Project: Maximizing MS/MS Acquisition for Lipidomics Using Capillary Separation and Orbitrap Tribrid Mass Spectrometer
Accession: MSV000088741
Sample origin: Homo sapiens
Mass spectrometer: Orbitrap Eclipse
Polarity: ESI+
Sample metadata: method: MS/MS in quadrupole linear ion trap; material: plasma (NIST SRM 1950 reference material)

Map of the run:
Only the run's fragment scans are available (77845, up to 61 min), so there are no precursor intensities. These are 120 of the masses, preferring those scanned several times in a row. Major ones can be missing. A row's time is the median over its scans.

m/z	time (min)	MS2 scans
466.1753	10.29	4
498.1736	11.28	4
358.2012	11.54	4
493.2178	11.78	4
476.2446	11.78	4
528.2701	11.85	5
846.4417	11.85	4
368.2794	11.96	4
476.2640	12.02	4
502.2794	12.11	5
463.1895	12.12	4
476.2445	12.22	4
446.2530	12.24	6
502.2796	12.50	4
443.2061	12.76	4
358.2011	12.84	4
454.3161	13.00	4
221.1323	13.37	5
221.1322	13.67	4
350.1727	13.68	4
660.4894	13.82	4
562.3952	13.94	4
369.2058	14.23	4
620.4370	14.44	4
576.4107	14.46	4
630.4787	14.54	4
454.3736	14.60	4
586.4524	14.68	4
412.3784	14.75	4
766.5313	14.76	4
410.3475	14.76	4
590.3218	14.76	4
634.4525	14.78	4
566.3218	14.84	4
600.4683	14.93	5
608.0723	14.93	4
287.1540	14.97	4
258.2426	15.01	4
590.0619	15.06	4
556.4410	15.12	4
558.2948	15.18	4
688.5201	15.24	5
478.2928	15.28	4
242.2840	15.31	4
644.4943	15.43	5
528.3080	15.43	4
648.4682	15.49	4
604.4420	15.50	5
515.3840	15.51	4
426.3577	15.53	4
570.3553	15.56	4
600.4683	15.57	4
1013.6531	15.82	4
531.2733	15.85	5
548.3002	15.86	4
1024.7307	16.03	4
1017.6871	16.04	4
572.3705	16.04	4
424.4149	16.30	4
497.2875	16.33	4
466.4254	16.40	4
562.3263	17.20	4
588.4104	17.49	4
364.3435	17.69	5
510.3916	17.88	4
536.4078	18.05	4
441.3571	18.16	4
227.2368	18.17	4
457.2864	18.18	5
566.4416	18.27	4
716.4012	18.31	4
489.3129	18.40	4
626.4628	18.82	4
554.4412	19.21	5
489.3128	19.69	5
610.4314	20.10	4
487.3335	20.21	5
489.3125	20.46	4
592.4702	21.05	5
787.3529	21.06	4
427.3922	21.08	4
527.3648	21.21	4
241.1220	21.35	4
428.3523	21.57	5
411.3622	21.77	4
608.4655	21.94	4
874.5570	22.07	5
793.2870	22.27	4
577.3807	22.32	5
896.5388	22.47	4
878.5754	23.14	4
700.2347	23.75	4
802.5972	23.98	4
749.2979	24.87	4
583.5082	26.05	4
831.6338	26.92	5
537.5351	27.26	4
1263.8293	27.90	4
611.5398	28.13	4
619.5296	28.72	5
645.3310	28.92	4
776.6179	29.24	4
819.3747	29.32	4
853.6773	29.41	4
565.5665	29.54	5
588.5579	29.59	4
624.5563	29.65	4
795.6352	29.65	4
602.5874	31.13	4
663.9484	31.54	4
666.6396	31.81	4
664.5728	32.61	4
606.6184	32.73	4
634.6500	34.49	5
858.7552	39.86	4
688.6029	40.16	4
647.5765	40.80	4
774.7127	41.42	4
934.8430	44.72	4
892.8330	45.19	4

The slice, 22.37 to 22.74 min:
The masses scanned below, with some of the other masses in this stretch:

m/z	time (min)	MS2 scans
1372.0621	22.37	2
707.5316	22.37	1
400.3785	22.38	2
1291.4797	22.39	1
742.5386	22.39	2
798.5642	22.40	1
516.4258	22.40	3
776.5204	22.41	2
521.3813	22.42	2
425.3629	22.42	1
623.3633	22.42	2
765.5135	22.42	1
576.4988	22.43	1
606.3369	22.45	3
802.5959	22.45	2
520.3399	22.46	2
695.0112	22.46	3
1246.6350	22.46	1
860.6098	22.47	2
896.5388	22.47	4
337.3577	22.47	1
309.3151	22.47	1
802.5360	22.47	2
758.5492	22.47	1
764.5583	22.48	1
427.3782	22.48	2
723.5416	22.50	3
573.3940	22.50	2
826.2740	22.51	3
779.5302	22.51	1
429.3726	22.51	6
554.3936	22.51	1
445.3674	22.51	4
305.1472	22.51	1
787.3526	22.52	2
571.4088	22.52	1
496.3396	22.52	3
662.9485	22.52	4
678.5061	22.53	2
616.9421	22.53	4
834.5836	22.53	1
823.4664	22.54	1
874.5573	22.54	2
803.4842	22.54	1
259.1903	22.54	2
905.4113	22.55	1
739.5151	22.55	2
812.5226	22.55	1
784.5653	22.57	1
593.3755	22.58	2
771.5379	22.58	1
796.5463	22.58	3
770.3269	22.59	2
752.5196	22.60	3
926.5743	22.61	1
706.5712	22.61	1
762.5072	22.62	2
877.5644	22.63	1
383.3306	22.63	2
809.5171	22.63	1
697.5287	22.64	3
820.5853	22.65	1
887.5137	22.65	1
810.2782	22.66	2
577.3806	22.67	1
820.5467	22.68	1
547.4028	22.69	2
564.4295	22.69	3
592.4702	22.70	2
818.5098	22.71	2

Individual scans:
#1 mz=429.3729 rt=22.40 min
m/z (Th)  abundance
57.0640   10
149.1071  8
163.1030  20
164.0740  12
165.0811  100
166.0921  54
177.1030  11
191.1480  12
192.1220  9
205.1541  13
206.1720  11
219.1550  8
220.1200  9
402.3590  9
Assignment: Tentative composition C29H49O2+. A better scan would help confirm this. Some main peaks are unassigned, so the spectrum may be mixed.

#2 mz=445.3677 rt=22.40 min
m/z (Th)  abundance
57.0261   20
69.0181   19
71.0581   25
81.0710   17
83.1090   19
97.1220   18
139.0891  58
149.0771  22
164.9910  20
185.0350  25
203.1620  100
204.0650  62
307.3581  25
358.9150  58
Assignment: Likely siloxane background ion. A better scan would help confirm this. Confidence 0.93.

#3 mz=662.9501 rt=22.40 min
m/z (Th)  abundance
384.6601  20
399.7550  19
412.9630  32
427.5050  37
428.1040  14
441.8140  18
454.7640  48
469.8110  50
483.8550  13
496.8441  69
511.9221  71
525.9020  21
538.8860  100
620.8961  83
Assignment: Likely inorganic or metal-containing ion. Confidence 0.65.

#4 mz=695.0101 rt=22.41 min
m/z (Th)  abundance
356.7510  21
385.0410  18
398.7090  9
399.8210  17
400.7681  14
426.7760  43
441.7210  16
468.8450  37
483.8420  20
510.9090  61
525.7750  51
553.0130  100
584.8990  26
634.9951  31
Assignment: Likely inorganic or metal-containing ion. Confidence 0.65.

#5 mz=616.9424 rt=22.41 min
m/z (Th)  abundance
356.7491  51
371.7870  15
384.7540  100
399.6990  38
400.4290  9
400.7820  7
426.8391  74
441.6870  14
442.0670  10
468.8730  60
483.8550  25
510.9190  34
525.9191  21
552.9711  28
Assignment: Likely inorganic or metal-containing ion. Confidence 0.65.

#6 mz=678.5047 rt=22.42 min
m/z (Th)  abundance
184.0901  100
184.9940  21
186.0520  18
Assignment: Ion formula C36H73NO8P+; adduct and structure open. A better scan would help confirm this.

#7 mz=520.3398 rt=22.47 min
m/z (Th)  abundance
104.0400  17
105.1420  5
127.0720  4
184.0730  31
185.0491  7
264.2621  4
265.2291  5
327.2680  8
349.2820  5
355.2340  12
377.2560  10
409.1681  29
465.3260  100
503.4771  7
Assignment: Tentative composition C26H51NO7P+.

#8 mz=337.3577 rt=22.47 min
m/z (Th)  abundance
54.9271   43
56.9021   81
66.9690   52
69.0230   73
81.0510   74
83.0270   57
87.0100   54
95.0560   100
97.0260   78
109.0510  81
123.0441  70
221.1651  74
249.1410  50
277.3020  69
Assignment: Tentative composition C22H45N2+. Some main peaks are unassigned, so the spectrum may be mixed.

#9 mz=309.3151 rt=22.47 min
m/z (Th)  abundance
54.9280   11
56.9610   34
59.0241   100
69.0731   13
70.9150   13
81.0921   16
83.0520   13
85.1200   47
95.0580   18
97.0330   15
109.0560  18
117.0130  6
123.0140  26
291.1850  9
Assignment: Tentative composition C21H41O+. A better scan would help confirm this. Some main peaks are unassigned, so the spectrum may be mixed.

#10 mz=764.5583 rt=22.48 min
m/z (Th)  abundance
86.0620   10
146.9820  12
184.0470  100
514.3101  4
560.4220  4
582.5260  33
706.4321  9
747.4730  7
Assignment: Tentative composition C44H79NO7P+. Some main peaks are unassigned, so the spectrum may be mixed.

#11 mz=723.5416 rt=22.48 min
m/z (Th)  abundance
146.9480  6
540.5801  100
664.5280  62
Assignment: Ion formula C39H77N2NaO6P+; adduct and structure open. A better scan would help confirm this.

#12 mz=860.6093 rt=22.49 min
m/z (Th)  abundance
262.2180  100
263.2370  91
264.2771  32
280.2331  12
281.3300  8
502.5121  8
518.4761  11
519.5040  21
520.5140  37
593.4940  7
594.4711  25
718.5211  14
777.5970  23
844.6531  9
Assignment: Ion formula C46H86NO13+; adduct and structure open. A better scan would help confirm this.

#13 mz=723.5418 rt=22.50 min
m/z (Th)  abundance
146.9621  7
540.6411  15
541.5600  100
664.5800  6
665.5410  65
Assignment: Ion formula C39H77N2NaO6P+; adduct and structure open. A better scan would help confirm this.

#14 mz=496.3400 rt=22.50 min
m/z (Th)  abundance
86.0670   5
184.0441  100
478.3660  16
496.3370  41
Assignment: Tentative composition C24H51NO7P+.

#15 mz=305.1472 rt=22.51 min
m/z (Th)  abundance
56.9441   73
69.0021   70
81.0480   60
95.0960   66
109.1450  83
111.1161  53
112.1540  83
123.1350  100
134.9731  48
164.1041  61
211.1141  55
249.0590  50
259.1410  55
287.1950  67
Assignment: Losses from the precursor: CH2O2 to 259.1410.

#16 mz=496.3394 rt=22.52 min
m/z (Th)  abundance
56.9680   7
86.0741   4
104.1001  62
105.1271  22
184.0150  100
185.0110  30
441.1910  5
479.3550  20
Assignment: Tentative composition C24H51NO7P+.

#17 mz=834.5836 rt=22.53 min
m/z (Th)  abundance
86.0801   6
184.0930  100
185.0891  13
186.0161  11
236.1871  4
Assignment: Tentative composition C44H85NO11P+. A better scan would help confirm this.

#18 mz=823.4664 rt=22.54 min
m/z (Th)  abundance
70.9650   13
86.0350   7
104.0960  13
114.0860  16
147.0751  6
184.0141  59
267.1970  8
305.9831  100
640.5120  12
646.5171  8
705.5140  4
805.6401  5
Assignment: Tentative composition C44H74KNaO8P+. This ion alone may not settle the call.

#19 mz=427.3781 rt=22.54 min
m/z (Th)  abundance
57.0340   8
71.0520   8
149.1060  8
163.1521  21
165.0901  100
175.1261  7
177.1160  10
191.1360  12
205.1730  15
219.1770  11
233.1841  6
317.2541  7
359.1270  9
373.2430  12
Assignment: Tentative composition C26H51O4+. Confidence 0.85.
Ranked candidates for C26H50O4 [M+H]+:
  Dioctyl sebacate, CCCCCCCCOC(=O)CCCCCCCCC(=O)OCCCCCCCC 9%
  bis(8-methylnonyl) hexanedioate, CC(C)CCCCCCCOC(=O)CCCCC(=O)OCCCCCCCC(C)C 6%
  12-tetradecanoyloxydodecanoic acid, CCCCCCCCCCCCCC(=O)OCCCCCCCCCCCC(=O)O 5%
  none of these 80%
Peak assignments:
  165.0901: C10H13O2+
  57.0340: C3H5O+

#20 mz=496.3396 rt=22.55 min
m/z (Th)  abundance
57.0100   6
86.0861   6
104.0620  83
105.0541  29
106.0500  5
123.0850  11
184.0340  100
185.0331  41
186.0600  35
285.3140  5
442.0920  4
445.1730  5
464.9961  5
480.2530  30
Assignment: Tentative composition C24H51NO7P+.

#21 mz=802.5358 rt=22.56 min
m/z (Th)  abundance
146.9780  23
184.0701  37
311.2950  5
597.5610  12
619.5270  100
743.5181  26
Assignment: Ion C44H78NNaO8P+, likely [M+Na]+ of C44H78NO8P; structure open. Confidence 0.88. Likely class: Glycerophospholipids. A better scan would help confirm this.
Peak assignments:
  743.5181: C42H75NNaO6P+•
  597.5610: C41H73O2+

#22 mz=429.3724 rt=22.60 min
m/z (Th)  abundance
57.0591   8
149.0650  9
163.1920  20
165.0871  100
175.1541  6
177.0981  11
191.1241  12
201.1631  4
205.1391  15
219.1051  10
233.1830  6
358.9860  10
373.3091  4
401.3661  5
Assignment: Tentative composition C29H49O2+. A better scan would help confirm this. Some main peaks are unassigned, so the spectrum may be mixed.

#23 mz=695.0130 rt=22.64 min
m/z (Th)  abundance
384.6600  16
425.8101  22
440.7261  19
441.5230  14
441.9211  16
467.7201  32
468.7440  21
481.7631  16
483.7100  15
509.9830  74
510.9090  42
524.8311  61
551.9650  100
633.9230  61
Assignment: Likely inorganic or metal-containing ion. Confidence 0.65.

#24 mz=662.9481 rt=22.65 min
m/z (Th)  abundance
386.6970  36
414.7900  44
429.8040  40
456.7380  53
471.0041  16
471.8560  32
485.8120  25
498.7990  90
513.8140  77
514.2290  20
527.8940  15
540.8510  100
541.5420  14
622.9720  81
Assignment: Likely inorganic or metal-containing ion. Confidence 0.65.

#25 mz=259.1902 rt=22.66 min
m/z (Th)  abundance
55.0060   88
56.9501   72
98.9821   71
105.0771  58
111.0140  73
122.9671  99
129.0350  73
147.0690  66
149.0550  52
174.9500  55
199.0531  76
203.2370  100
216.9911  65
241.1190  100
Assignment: No annotation.

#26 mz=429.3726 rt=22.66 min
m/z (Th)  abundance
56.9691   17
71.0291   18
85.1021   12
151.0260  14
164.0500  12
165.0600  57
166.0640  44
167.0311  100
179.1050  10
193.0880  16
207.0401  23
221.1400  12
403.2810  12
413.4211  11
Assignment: Tentative composition C29H49O2+. A better scan would help confirm this. Some main peaks are unassigned, so the spectrum may be mixed.

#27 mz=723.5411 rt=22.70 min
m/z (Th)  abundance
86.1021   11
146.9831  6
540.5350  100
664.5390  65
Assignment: Ion C39H77N2NaO6P+, likely [M+Na]+ of C39H77N2O6P; structure open. A better scan would help confirm this. Confidence 0.87.
Peak assignments:
  664.5390: C38H76NNaO4P+ (loss of CHNO2)
  540.5350: C34H70NO3+
  146.9831: C4H4O4P+

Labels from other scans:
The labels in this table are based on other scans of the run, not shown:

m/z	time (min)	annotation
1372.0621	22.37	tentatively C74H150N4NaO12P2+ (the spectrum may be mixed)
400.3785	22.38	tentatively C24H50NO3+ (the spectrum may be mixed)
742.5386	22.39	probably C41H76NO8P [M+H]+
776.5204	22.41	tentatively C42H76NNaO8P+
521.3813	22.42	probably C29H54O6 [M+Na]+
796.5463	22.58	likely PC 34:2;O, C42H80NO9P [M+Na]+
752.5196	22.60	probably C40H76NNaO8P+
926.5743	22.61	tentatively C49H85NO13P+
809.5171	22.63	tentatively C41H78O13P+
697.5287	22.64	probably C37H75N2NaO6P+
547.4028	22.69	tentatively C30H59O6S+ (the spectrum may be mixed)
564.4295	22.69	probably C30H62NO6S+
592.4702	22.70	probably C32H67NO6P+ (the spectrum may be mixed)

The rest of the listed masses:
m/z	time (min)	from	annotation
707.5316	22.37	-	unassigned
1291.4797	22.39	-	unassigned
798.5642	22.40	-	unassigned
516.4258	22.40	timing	probably [M+NH4]+ of the molecule that gives 521.3813 (C29H54O6)
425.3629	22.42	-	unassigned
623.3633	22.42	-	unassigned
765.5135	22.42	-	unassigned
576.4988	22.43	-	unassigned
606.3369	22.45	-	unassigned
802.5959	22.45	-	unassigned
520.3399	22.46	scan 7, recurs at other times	tentatively C26H51NO7P+ (perhaps background, or a peak's tail)
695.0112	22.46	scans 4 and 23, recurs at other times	probably an inorganic or metal-containing ion (perhaps background, or a peak's tail)
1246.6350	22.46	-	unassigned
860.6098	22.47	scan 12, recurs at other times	probably C46H86NO13+ (perhaps background, or a peak's tail)
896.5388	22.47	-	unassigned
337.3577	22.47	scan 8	tentatively C22H45N2+ (the spectrum may be mixed)
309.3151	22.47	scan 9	tentatively C21H41O+ (the spectrum may be mixed)
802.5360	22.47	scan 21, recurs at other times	probably C44H78NO8P [M+Na]+ (perhaps background, or a peak's tail)
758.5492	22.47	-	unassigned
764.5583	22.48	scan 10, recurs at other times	tentatively C44H79NO7P+ (the spectrum may be mixed) (perhaps background, or a peak's tail)
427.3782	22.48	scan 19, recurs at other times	tentatively C26H51O4+ (perhaps background, or a peak's tail)
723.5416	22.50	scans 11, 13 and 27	probably C39H77N2O6P [M+Na]+
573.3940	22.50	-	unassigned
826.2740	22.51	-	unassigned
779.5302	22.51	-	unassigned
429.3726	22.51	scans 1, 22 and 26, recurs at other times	tentatively C29H49O2+ (the spectrum may be mixed) (perhaps background, or a peak's tail)
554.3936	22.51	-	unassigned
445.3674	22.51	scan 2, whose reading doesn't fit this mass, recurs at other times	unassigned (perhaps background, or a peak's tail)
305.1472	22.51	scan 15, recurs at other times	unassigned (perhaps background, or a peak's tail)
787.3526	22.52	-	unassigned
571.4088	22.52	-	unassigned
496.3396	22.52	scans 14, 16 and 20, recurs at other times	tentatively C24H51NO7P+ (perhaps background, or a peak's tail)
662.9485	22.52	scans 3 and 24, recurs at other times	probably an inorganic or metal-containing ion (perhaps background, or a peak's tail)
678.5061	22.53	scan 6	probably C36H73NO8P+
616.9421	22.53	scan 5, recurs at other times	probably an inorganic or metal-containing ion (perhaps background, or a peak's tail)
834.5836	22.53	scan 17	tentatively C44H85NO11P+
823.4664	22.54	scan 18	tentatively C44H74KNaO8P+
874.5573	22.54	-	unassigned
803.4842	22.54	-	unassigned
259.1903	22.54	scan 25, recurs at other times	unassigned (perhaps background, or a peak's tail)
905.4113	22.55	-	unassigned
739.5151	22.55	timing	probably [M+K]+ of the molecule that gives 723.5416 (C39H77N2O6P)
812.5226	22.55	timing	probably [M+K]+ of the molecule that gives 796.5463 (likely PC 34:2;O)
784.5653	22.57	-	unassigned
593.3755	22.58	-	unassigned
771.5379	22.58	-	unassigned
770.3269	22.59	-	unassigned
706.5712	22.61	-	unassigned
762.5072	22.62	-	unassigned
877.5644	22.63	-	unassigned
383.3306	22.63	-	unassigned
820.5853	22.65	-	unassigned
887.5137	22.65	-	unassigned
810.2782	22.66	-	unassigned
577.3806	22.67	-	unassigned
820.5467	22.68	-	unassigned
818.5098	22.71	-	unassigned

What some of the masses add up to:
- At 22.42 min, 2 masses probably come from one molecule, C29H54O6: 521.3813 [M+Na]+ and 516.4258 [M+NH4]+.
- At 22.50 min, 2 masses probably come from one molecule, C39H77N2O6P: 723.5416 [M+Na]+ and 739.5151 [M+K]+.
- At 22.58 min, 2 masses probably come from one molecule, likely PC 34:2;O (C42H80NO9P): 796.5463 [M+Na]+ and 812.5226 [M+K]+.